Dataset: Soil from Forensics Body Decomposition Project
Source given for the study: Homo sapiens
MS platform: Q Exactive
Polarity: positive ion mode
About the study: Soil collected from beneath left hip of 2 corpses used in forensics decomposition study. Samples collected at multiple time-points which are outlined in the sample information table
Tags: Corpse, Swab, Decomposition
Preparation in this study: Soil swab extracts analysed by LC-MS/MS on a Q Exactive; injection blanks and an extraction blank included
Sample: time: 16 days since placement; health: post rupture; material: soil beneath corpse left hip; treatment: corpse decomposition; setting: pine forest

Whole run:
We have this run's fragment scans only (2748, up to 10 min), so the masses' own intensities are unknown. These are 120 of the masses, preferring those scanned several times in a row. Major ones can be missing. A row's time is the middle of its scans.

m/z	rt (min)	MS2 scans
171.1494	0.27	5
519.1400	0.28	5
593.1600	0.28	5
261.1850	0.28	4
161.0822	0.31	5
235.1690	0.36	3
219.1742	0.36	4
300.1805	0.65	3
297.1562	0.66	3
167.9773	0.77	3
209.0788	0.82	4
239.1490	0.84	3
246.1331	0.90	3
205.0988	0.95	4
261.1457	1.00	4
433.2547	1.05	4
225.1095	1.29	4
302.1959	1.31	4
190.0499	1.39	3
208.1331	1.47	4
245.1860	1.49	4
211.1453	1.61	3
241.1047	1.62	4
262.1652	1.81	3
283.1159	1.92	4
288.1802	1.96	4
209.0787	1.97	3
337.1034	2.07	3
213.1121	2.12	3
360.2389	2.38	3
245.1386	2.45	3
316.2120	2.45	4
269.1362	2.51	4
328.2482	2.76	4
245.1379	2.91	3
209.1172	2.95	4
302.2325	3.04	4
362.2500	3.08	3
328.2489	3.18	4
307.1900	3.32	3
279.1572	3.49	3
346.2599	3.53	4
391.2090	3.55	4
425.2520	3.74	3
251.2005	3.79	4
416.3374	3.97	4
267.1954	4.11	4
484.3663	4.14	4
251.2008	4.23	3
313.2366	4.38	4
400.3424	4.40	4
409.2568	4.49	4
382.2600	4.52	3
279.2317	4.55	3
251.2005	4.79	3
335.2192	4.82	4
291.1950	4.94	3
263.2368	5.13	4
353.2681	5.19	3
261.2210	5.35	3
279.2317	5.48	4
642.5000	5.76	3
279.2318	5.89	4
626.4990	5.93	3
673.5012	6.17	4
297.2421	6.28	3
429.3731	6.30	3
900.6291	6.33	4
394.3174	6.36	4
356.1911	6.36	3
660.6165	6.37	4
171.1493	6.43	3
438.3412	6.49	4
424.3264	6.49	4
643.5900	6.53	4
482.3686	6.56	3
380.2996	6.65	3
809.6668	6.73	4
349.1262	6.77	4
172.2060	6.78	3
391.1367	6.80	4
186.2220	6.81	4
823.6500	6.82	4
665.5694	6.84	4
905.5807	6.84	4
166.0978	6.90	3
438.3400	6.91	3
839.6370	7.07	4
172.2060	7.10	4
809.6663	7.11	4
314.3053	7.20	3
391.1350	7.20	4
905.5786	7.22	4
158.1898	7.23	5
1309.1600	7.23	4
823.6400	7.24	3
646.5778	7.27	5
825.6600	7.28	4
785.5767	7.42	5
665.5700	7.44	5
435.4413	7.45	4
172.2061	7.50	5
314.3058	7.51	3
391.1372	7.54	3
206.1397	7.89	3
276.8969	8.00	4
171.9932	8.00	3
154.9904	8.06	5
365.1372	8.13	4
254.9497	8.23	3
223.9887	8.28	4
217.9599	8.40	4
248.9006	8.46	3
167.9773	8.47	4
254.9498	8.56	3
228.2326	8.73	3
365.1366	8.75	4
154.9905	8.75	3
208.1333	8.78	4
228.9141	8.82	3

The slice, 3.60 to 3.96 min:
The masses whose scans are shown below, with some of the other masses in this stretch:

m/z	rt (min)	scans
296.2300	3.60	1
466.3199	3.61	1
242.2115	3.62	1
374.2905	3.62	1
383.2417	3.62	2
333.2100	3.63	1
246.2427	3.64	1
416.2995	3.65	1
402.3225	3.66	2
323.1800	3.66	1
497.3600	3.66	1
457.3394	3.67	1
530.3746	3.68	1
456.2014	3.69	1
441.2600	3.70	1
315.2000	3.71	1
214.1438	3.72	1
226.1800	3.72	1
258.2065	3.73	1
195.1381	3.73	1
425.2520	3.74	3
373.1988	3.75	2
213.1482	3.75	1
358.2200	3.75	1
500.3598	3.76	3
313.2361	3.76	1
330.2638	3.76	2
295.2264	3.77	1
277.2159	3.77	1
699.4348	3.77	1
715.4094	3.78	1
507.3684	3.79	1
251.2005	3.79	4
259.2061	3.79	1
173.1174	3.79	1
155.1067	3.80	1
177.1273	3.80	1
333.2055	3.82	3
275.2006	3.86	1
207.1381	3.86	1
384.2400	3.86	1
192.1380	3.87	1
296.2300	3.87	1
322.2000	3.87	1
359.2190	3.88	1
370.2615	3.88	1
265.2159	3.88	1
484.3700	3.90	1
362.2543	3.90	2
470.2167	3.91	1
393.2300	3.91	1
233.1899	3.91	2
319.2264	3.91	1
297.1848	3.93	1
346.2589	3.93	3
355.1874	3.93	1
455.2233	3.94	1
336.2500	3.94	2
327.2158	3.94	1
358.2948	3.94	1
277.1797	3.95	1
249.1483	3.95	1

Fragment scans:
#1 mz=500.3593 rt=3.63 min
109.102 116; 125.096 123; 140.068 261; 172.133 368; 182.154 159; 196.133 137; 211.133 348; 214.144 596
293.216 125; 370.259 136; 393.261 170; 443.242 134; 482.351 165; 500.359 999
Best ion formula, uncertain: C27H50NO7+. Estimated probability 0.74.
Peaks: m/z 109.102 C8H13+ | m/z 125.096 C8H13O+ | m/z 172.133 C9H18NO2+ | m/z 182.154 C11H20NO+ | m/z 196.133 C11H18NO2+ | m/z 211.133 C12H19O3+ | m/z 214.144 C11H20NO3+ | m/z 370.259 C20H36NO5+ (loss of C7H14O2) | m/z 500.359 C27H50NO7+ (precursor)

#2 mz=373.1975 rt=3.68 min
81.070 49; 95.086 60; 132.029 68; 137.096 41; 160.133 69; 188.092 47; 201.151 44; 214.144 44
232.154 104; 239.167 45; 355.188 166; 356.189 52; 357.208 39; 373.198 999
Mass differences fit H2O to 355.188. Tentative formulas, best first: C17H29N2O7+ 0.65. The first would be C17H28N2O7 as [M+H]+. Assuming C17H29N2O7+: assigned product ions: 355.188 C17H27N2O6+, 232.154 C11H22NO4+, 214.144 C11H20NO3+, 188.092 C8H14NO4+, 160.133 C8H18NO2+, 137.096 C9H13O+, 132.029 C4H6NO4+, 95.086 C7H11+, 81.070 C6H9+.

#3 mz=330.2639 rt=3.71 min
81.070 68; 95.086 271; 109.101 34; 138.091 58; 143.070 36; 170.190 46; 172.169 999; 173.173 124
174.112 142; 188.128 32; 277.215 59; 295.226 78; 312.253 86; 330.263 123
Likely formula C18H35NO4 ([M+H]+, ion C18H36NO4+). Estimated probability 0.86.
Peaks: m/z 81.070 C6H9+ | m/z 95.086 C7H11+ | m/z 138.091 C8H12NO+ | m/z 170.190 C11H24N+ (loss of C7H12O4) | m/z 172.169 C10H22NO+ (loss of C8H14O3) | m/z 174.112 C8H16NO3+ (loss of C10H20O) | m/z 312.253 C18H34NO3+ (loss of H2O) | m/z 330.263 C18H36NO4+ (precursor)

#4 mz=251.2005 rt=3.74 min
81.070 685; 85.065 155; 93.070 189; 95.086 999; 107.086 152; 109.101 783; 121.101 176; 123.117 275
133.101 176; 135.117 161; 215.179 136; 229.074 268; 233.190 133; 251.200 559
Composition C16H27O2+; not identified further. Estimated probability 1.00.
Peaks: m/z 81.070 C6H9+ (loss of C10H18O2) | m/z 85.065 C5H9O+ (loss of C11H18O) | m/z 93.070 C7H9+ (loss of C9H18O2) | m/z 95.086 C7H11+ (loss of C9H16O2) | m/z 107.086 C8H11+ (loss of C8H16O2) | m/z 109.101 C8H13+ (loss of C8H14O2) | m/z 123.117 C9H15+ (loss of C7H12O2) | m/z 215.179 C16H23+ (loss of 2 H2O) | m/z 233.190 C16H25O+ (loss of H2O) | m/z 251.200 C16H27O2+ (precursor)

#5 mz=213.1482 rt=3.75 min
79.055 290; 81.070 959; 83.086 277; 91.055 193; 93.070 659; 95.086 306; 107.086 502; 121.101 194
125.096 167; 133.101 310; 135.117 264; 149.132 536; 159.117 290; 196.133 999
Composition C12H21O3+; not identified further. Estimated probability 1.00.
Chance of each structure for C12H22O4 [M+H-H2O]+: Dodecanedioic acid, O=C(O)CCCCCCCCCCC(=O)O 0.13 | something else 0.87
Peaks: m/z 79.055 C6H7+ (loss of C6H14O3) | m/z 81.070 C6H9+ (loss of C6H12O3) | m/z 83.086 C6H11+ (loss of C6H10O3) | m/z 91.055 C7H7+ | m/z 93.070 C7H9+ (loss of C5H12O3) | m/z 95.086 C7H11+ (loss of C5H10O3) | m/z 107.086 C8H11+ (loss of C4H10O3) | m/z 125.096 C8H13O+ (loss of C4H8O2) | m/z 149.132 C11H17+ (loss of CH2O2 + H2O) | m/z 159.117 C12H15+ (loss of 3 H2O)

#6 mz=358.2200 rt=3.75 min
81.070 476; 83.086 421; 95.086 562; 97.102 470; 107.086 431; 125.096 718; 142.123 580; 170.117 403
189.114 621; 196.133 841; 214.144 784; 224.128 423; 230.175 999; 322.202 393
Small ions: 142.123 C8H16NO+, 125.096 C8H13O+, 107.086 C8H11+, 97.102 C7H13+, 95.086 C7H11+, 83.086 C6H11+, 81.070 C6H9+. Tentative formulas, best first: C16H33NNaO6+ 0.29.

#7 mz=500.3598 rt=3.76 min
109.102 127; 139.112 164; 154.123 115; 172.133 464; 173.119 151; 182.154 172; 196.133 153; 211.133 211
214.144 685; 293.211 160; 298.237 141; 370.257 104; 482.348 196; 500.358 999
Best ion formula, uncertain: C27H50NO7+. Estimated probability 0.74.
Peaks: m/z 109.102 C8H13+ | m/z 139.112 C9H15O+ | m/z 154.123 C9H16NO+ | m/z 172.133 C9H18NO2+ | m/z 173.119 C12H15N+• | m/z 182.154 C11H20NO+ | m/z 196.133 C11H18NO2+ | m/z 211.133 C12H19O3+ | m/z 214.144 C11H20NO3+ | m/z 293.211 C18H29O3+ | m/z 298.237 C17H32NO3+ | m/z 482.348 C27H48NO6+ (loss of H2O) | m/z 500.358 C27H50NO7+ (precursor)

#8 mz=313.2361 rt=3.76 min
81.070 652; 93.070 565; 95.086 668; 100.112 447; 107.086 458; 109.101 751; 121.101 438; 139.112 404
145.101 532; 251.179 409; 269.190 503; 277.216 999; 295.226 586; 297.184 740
Composition C18H33O4+; not identified further. Estimated probability 1.00.
Peaks: m/z 81.070 C6H9+ | m/z 93.070 C7H9+ | m/z 95.086 C7H11+ | m/z 107.086 C8H11+ | m/z 109.101 C8H13+ | m/z 139.112 C9H15O+ (loss of C9H18O3) | m/z 145.101 C11H13+ | m/z 277.216 C18H29O2+ (loss of 2 H2O) | m/z 295.226 C18H31O3+ (loss of H2O)

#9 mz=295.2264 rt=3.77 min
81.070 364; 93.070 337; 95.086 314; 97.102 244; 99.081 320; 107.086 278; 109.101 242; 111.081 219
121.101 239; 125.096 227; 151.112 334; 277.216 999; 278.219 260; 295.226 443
Composition C18H31O3+; not identified further. Estimated probability 1.00. Class: Fatty Acyls.
Peaks: m/z 81.070 C6H9+ | m/z 93.070 C7H9+ | m/z 95.086 C7H11+ | m/z 97.102 C7H13+ (loss of C11H18O3) | m/z 99.081 C6H11O+ (loss of C12H20O2) | m/z 107.086 C8H11+ (loss of C10H20O3) | m/z 109.101 C8H13+ (loss of C10H18O3) | m/z 111.081 C7H11O+ (loss of C11H20O2) | m/z 125.096 C8H13O+ (loss of C10H18O2) | m/z 151.112 C10H15O+ (loss of C8H16O2) | m/z 277.216 C18H29O2+ (loss of H2O) | m/z 295.226 C18H31O3+ (precursor)

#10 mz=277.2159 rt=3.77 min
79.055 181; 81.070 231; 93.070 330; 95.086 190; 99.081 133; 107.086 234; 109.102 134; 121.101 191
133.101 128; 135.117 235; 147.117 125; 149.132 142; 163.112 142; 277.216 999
Composition C18H29O2+; not identified further. Estimated probability 1.00.
Peaks: m/z 79.055 C6H7+ (loss of C12H22O2) | m/z 81.070 C6H9+ (loss of C12H20O2) | m/z 93.070 C7H9+ (loss of C11H20O2) | m/z 95.086 C7H11+ (loss of C11H18O2) | m/z 99.081 C6H11O+ (loss of C12H18O) | m/z 107.086 C8H11+ (loss of C10H18O2) | m/z 109.102 C8H13+ (loss of C10H16O2) | m/z 147.117 C11H15+ (loss of C7H14O2) | m/z 149.132 C11H17+ (loss of C7H12O2) | m/z 163.112 C11H15O+ (loss of C7H14O) | m/z 277.216 C18H29O2+ (precursor)

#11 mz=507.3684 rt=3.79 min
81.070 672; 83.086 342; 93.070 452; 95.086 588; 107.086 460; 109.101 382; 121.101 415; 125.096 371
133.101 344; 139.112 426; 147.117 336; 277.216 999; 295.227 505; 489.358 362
Composition C30H51O6+; not identified further. Estimated probability 0.98.
Peaks: m/z 81.070 C6H9+ | m/z 83.086 C6H11+ | m/z 93.070 C7H9+ | m/z 95.086 C7H11+ | m/z 107.086 C8H11+ | m/z 109.101 C8H13+ | m/z 125.096 C8H13O+ | m/z 139.112 C9H15O+ | m/z 147.117 C11H15+ | m/z 277.216 C18H29O2+ | m/z 295.227 C18H31O3+ | m/z 489.358 C30H49O5+ (loss of H2O)

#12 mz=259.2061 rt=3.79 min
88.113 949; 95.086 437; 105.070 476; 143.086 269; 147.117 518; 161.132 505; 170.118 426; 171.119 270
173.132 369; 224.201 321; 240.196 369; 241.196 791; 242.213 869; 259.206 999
Composition C18H27O+; not identified further. Estimated probability 1.00.
Peaks: m/z 95.086 C7H11+ (loss of C11H16O) | m/z 105.070 C8H9+ (loss of C10H18O) | m/z 143.086 C11H11+ (loss of C7H16O) | m/z 147.117 C11H15+ (loss of C7H12O) | m/z 161.132 C12H17+ (loss of C6H10O) | m/z 173.132 C13H17+ (loss of C5H10O) | m/z 259.206 C18H27O+ (precursor)

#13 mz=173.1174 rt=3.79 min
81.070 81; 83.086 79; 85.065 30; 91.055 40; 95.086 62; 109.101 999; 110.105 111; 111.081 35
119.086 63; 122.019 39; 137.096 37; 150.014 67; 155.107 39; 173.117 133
Composition C9H17O3+; not identified further. Estimated probability 1.00.
Peaks: m/z 81.070 C6H9+ (loss of C3H8O3) | m/z 83.086 C6H11+ (loss of C3H6O3) | m/z 95.086 C7H11+ (loss of C2H6O3) | m/z 109.101 C8H13+ (loss of CH2O2 + H2O) | m/z 119.086 C9H11+ (loss of 3 H2O) | m/z 173.117 C9H17O3+ (precursor)

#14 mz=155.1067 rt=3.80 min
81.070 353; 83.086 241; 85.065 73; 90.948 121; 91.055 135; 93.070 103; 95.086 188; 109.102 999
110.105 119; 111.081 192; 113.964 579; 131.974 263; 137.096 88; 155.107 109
Composition C9H15O2+; not identified further. Estimated probability 1.00.
Peaks: m/z 81.070 C6H9+ (loss of C3H6O2) | m/z 83.086 C6H11+ (loss of C3H4O2) | m/z 85.065 C5H9O+ (loss of C4H6O) | m/z 91.055 C7H7+ | m/z 93.070 C7H9+ (loss of C2H6O2) | m/z 95.086 C7H11+ (loss of C2H4O2) | m/z 109.102 C8H13+ (loss of CH2O2) | m/z 111.081 C7H11O+ (loss of C2H4O) | m/z 137.096 C9H13O+ (loss of H2O) | m/z 155.107 C9H15O2+ (precursor)

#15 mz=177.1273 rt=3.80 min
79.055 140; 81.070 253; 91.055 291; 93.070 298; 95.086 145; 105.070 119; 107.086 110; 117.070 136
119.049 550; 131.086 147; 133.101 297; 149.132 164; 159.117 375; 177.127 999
Composition C12H17O+; not identified further. Estimated probability 1.00.
Peaks: m/z 79.055 C6H7+ (loss of C6H10O) | m/z 81.070 C6H9+ (loss of C6H8O) | m/z 91.055 C7H7+ (loss of C5H10O) | m/z 93.070 C7H9+ (loss of C5H8O) | m/z 95.086 C7H11+ (loss of C5H6O) | m/z 105.070 C8H9+ (loss of C4H8O) | m/z 107.086 C8H11+ (loss of C4H6O) | m/z 117.070 C9H9+ (loss of C3H8O) | m/z 119.049 C8H7O+ (loss of C4H10) | m/z 131.086 C10H11+ (loss of C2H6O) | m/z 149.132 C11H17+ (loss of CO) | m/z 159.117 C12H15+ (loss of H2O) | m/z 177.127 C12H17O+ (precursor)

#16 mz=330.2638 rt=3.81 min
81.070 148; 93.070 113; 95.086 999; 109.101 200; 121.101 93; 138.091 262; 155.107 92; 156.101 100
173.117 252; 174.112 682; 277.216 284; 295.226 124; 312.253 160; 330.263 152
Composition C18H36NO4+; not identified further. Estimated probability 0.99.
Peaks: m/z 81.070 C6H9+ | m/z 93.070 C7H9+ | m/z 95.086 C7H11+ | m/z 109.101 C8H13+ | m/z 138.091 C8H12NO+ | m/z 155.107 C9H15O2+ (loss of C9H21NO2) | m/z 156.101 C8H14NO2+ (loss of C10H22O2) | m/z 173.117 C9H17O3+ (loss of C9H19NO) | m/z 174.112 C8H16NO3+ (loss of C10H20O) | m/z 277.216 C18H29O2+ (loss of 2 H2O + NH3) | m/z 295.226 C18H31O3+ (loss of H2O + NH3) | m/z 312.253 C18H34NO3+ (loss of H2O) | m/z 330.263 C18H36NO4+ (precursor)

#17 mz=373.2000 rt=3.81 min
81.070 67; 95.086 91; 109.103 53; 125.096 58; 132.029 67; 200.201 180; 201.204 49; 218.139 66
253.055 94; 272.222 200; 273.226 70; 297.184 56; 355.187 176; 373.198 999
Best ion formula, uncertain: C20H30NaO5+. This scan alone may not settle the call.

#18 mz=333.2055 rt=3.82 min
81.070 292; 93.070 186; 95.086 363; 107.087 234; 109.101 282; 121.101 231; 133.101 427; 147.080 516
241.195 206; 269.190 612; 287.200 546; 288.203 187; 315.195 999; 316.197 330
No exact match. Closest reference: 12,15-dihydroxy-7-methyl-8-oxabicyclo[11.3.0]hexadeca-2,10-dien-9-one, CC1CCCC=CC2CC(O)CC2C(O)C=CC(=O)O1 ([M+H-H2O]+ 263.1642), shifted by +70.0419 (+C4H6O). 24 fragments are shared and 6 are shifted. That gives C20H29O4+. Treat the relationship as a lead only.
Peaks: m/z 81.070 C6H9+ | m/z 93.070 C7H9+ | m/z 95.086 C7H11+ | m/z 109.101 C8H13+ | m/z 147.080 C10H11O+ (loss of C10H18O3) | m/z 269.190 C19H25O+ (loss of CH2O2 + H2O) | m/z 287.200 C19H27O2+ (loss of CH2O2) | m/z 315.195 C20H27O3+ (loss of H2O)

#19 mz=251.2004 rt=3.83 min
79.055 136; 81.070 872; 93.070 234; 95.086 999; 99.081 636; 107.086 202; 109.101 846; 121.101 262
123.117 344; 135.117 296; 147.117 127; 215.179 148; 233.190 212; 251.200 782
Composition C16H27O2+; not identified further. Estimated probability 1.00.
Peaks: m/z 79.055 C6H7+ (loss of C10H20O2) | m/z 81.070 C6H9+ (loss of C10H18O2) | m/z 93.070 C7H9+ (loss of C9H18O2) | m/z 95.086 C7H11+ (loss of C9H16O2) | m/z 99.081 C6H11O+ (loss of C10H16O) | m/z 107.086 C8H11+ (loss of C8H16O2) | m/z 109.101 C8H13+ (loss of C8H14O2) | m/z 123.117 C9H15+ (loss of C7H12O2) | m/z 147.117 C11H15+ (loss of C5H12O2) | m/z 215.179 C16H23+ (loss of 2 H2O) | m/z 233.190 C16H25O+ (loss of H2O) | m/z 251.200 C16H27O2+ (precursor)

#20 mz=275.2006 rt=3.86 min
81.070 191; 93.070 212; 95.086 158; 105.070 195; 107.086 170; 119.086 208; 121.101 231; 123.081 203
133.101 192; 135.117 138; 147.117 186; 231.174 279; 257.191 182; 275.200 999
Composition C18H27O2+; not identified further. Estimated probability 1.00. Class: Fatty Acyls.
Peaks: m/z 81.070 C6H9+ (loss of C12H18O2) | m/z 93.070 C7H9+ (loss of C11H18O2) | m/z 95.086 C7H11+ (loss of C11H16O2) | m/z 105.070 C8H9+ (loss of C10H18O2) | m/z 107.086 C8H11+ (loss of C10H16O2) | m/z 119.086 C9H11+ (loss of C9H16O2) | m/z 123.081 C8H11O+ (loss of C10H16O) | m/z 147.117 C11H15+ (loss of C7H12O2) | m/z 231.174 C16H23O+ (loss of C2H4O) | m/z 257.191 C18H25O+ (loss of H2O) | m/z 275.200 C18H27O2+ (precursor)

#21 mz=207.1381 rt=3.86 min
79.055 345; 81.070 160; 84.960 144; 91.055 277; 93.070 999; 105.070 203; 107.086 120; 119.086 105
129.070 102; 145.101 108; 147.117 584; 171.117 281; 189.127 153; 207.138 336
Composition C13H19O2+; not identified further. Estimated probability 1.00.
Peaks: m/z 79.055 C6H7+ (loss of C7H12O2) | m/z 81.070 C6H9+ (loss of C7H10O2) | m/z 91.055 C7H7+ (loss of C6H12O2) | m/z 93.070 C7H9+ (loss of C6H10O2) | m/z 105.070 C8H9+ (loss of C5H10O2) | m/z 107.086 C8H11+ (loss of C5H8O2) | m/z 119.086 C9H11+ (loss of C4H8O2) | m/z 129.070 C10H9+ | m/z 145.101 C11H13+ (loss of C2H6O2) | m/z 147.117 C11H15+ (loss of C2H4O2) | m/z 171.117 C13H15+ (loss of 2 H2O) | m/z 189.127 C13H17O+ (loss of H2O) | m/z 207.138 C13H19O2+ (precursor)

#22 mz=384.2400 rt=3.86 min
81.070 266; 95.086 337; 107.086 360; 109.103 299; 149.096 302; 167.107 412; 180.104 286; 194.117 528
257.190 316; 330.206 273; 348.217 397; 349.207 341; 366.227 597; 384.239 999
Small ions: 149.096 C10H13O+, 107.086 C8H11+, 95.086 C7H11+, 81.070 C6H9+.

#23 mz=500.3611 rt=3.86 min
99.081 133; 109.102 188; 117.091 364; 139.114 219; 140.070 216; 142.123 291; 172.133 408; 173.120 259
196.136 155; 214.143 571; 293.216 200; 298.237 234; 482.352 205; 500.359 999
Mass differences fit H2O to 482.352. Small ions: 142.123 C8H16NO+, 117.091 C6H13O2+, 109.102 C8H13+, 99.081 C6H11O+.

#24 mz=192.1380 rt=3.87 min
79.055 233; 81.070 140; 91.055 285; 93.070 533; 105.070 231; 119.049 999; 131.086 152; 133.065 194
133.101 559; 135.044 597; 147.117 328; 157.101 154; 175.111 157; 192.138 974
Composition C12H18NO+; not identified further. Estimated probability 1.00. Class: Benzene and substituted derivatives.
Peaks: m/z 79.055 C6H7+ (loss of C6H11NO) | m/z 81.070 C6H9+ (loss of C6H9NO) | m/z 91.055 C7H7+ (loss of C5H11NO) | m/z 93.070 C7H9+ (loss of C5H9NO) | m/z 105.070 C8H9+ (loss of C4H9NO) | m/z 119.049 C8H7O+ (loss of C4H11N) | m/z 131.086 C10H11+ (loss of C2H7NO) | m/z 133.065 C9H9O+ (loss of C3H9N) | m/z 147.117 C11H15+ (loss of CH3NO) | m/z 157.101 C12H13+ (loss of H2O + NH3) | m/z 175.111 C12H15O+ (loss of NH3) | m/z 192.138 C12H18NO+ (precursor)

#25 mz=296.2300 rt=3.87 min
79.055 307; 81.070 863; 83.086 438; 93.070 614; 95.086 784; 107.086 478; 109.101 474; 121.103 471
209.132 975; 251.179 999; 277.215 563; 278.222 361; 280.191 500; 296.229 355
Best ion formula, uncertain: C18H31O3+. Estimated probability 0.89. Class: Fatty Acyls. The selected precursor is its M+1 isotope peak.

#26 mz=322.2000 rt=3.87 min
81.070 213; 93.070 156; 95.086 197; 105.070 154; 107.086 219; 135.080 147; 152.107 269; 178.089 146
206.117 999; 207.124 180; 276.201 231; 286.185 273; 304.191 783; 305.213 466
Best ion formula, uncertain: C18H28NO4+. Estimated probability 0.78.
Peaks: m/z 81.070 C6H9+ | m/z 93.070 C7H9+ | m/z 95.086 C7H11+ | m/z 105.070 C8H9+ | m/z 107.086 C8H11+ | m/z 135.080 C9H11O+ (loss of C9H17NO3) | m/z 152.107 C9H14NO+ (loss of C9H14O3) | m/z 206.117 C12H16NO2+ (loss of C6H12O2) | m/z 304.191 C18H26NO3+ (loss of H2O)

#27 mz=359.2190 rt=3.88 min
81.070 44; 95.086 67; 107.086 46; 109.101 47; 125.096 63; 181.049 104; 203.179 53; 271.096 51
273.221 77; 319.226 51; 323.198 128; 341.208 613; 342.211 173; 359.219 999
Likely formula C20H32O4 ([M+Na]+, ion C20H32NaO4+). Estimated probability 1.00.
Peaks: m/z 81.070 C6H9+ | m/z 95.086 C7H11+ | m/z 107.086 C8H11+ | m/z 109.101 C8H13+ | m/z 125.096 C8H13O+ | m/z 181.049 C9H9O4+ (loss of C11H23Na) | m/z 203.179 C15H23+ (loss of C5H9NaO4) | m/z 273.221 C19H29O+ (loss of CH3NaO3) | m/z 319.226 C20H31O3+ (loss of HNaO) | m/z 341.208 C20H30NaO3+ (loss of H2O) | m/z 359.219 C20H32NaO4+ (precursor)

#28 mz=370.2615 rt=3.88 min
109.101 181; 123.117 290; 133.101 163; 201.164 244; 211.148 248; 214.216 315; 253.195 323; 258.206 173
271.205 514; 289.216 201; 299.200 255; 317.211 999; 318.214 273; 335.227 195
Small ions: 123.117 C9H15+, 109.101 C8H13+.

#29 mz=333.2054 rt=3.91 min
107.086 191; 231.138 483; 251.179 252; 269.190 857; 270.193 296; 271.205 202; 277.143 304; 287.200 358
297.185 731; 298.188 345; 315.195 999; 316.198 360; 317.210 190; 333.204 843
Composition C20H29O4+; not identified further. Estimated probability 1.00.
Peaks: m/z 107.086 C8H11+ | m/z 231.138 C15H19O2+ (loss of C5H10O2) | m/z 251.179 C19H23+ | m/z 269.190 C19H25O+ (loss of CH2O2 + H2O) | m/z 271.205 C19H27O+ (loss of CH2O3) | m/z 277.143 C16H21O4+ (loss of C4H8) | m/z 287.200 C19H27O2+ (loss of CH2O2) | m/z 297.185 C20H25O2+ (loss of 2 H2O) | m/z 315.195 C20H27O3+ (loss of H2O) | m/z 333.204 C20H29O4+ (precursor)

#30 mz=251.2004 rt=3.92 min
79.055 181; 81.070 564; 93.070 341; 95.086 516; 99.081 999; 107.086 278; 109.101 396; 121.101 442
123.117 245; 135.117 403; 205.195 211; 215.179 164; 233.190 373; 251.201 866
Composition C16H27O2+; not identified further. Estimated probability 1.00.
Peaks: m/z 79.055 C6H7+ (loss of C10H20O2) | m/z 81.070 C6H9+ (loss of C10H18O2) | m/z 93.070 C7H9+ (loss of C9H18O2) | m/z 95.086 C7H11+ (loss of C9H16O2) | m/z 99.081 C6H11O+ (loss of C10H16O) | m/z 107.086 C8H11+ (loss of C8H16O2) | m/z 109.101 C8H13+ (loss of C8H14O2) | m/z 123.117 C9H15+ (loss of C7H12O2) | m/z 205.195 C15H25+ (loss of CH2O2) | m/z 215.179 C16H23+ (loss of 2 H2O) | m/z 233.190 C16H25O+ (loss of H2O) | m/z 251.201 C16H27O2+ (precursor)

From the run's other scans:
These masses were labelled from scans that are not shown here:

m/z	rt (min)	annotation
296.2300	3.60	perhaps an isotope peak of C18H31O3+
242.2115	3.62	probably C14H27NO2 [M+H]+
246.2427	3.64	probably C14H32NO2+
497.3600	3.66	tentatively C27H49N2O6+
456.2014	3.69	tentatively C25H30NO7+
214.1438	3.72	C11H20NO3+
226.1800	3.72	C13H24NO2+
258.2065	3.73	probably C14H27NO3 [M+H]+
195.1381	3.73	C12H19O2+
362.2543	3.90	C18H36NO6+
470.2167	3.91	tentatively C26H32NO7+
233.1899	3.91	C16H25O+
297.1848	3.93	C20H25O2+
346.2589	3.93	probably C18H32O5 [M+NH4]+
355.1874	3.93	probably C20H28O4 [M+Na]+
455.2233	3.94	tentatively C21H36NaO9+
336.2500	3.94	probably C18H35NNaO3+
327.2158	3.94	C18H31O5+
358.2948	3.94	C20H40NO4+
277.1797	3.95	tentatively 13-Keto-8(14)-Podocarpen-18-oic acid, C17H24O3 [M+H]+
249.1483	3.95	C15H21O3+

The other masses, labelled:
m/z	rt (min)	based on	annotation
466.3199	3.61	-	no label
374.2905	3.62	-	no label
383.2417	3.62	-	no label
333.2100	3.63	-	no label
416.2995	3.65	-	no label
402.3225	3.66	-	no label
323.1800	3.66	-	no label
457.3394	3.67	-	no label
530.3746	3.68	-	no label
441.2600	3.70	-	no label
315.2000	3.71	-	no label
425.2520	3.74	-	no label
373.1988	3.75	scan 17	tentatively C20H30NaO5+
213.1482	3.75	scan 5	C12H21O3+
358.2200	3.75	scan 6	no label
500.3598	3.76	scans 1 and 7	tentatively C27H50NO7+
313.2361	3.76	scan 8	C18H33O4+
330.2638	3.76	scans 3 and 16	probably C18H35NO4 [M+H]+
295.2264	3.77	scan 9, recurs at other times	C18H31O3+ (perhaps background, or a peak's tail)
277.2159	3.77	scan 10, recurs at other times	C18H29O2+ (perhaps background, or a peak's tail)
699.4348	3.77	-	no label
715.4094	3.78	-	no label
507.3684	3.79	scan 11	C30H51O6+
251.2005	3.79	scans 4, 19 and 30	C16H27O2+
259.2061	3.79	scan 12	C18H27O+
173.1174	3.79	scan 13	C9H17O3+
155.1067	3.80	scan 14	C9H15O2+
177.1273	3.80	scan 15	C12H17O+
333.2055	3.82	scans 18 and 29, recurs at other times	C20H29O4+ (perhaps background, or a peak's tail)
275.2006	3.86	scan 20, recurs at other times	C18H27O2+ (perhaps background, or a peak's tail)
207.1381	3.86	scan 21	C13H19O2+
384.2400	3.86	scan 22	no label
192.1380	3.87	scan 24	C12H18NO+
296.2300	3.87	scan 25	perhaps an isotope peak of C18H31O3+
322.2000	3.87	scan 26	tentatively C18H28NO4+
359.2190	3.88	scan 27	probably C20H32O4 [M+Na]+
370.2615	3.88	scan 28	no label
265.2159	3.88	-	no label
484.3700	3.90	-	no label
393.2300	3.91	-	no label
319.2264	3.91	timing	probably [M+H-H2O]+ of the molecule that gives 359.2190 (C20H32O4)

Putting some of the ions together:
- At 3.88 min, 2 masses probably come from one molecule, C20H32O4: 359.2190 [M+Na]+ and 319.2264 [M+H-H2O]+.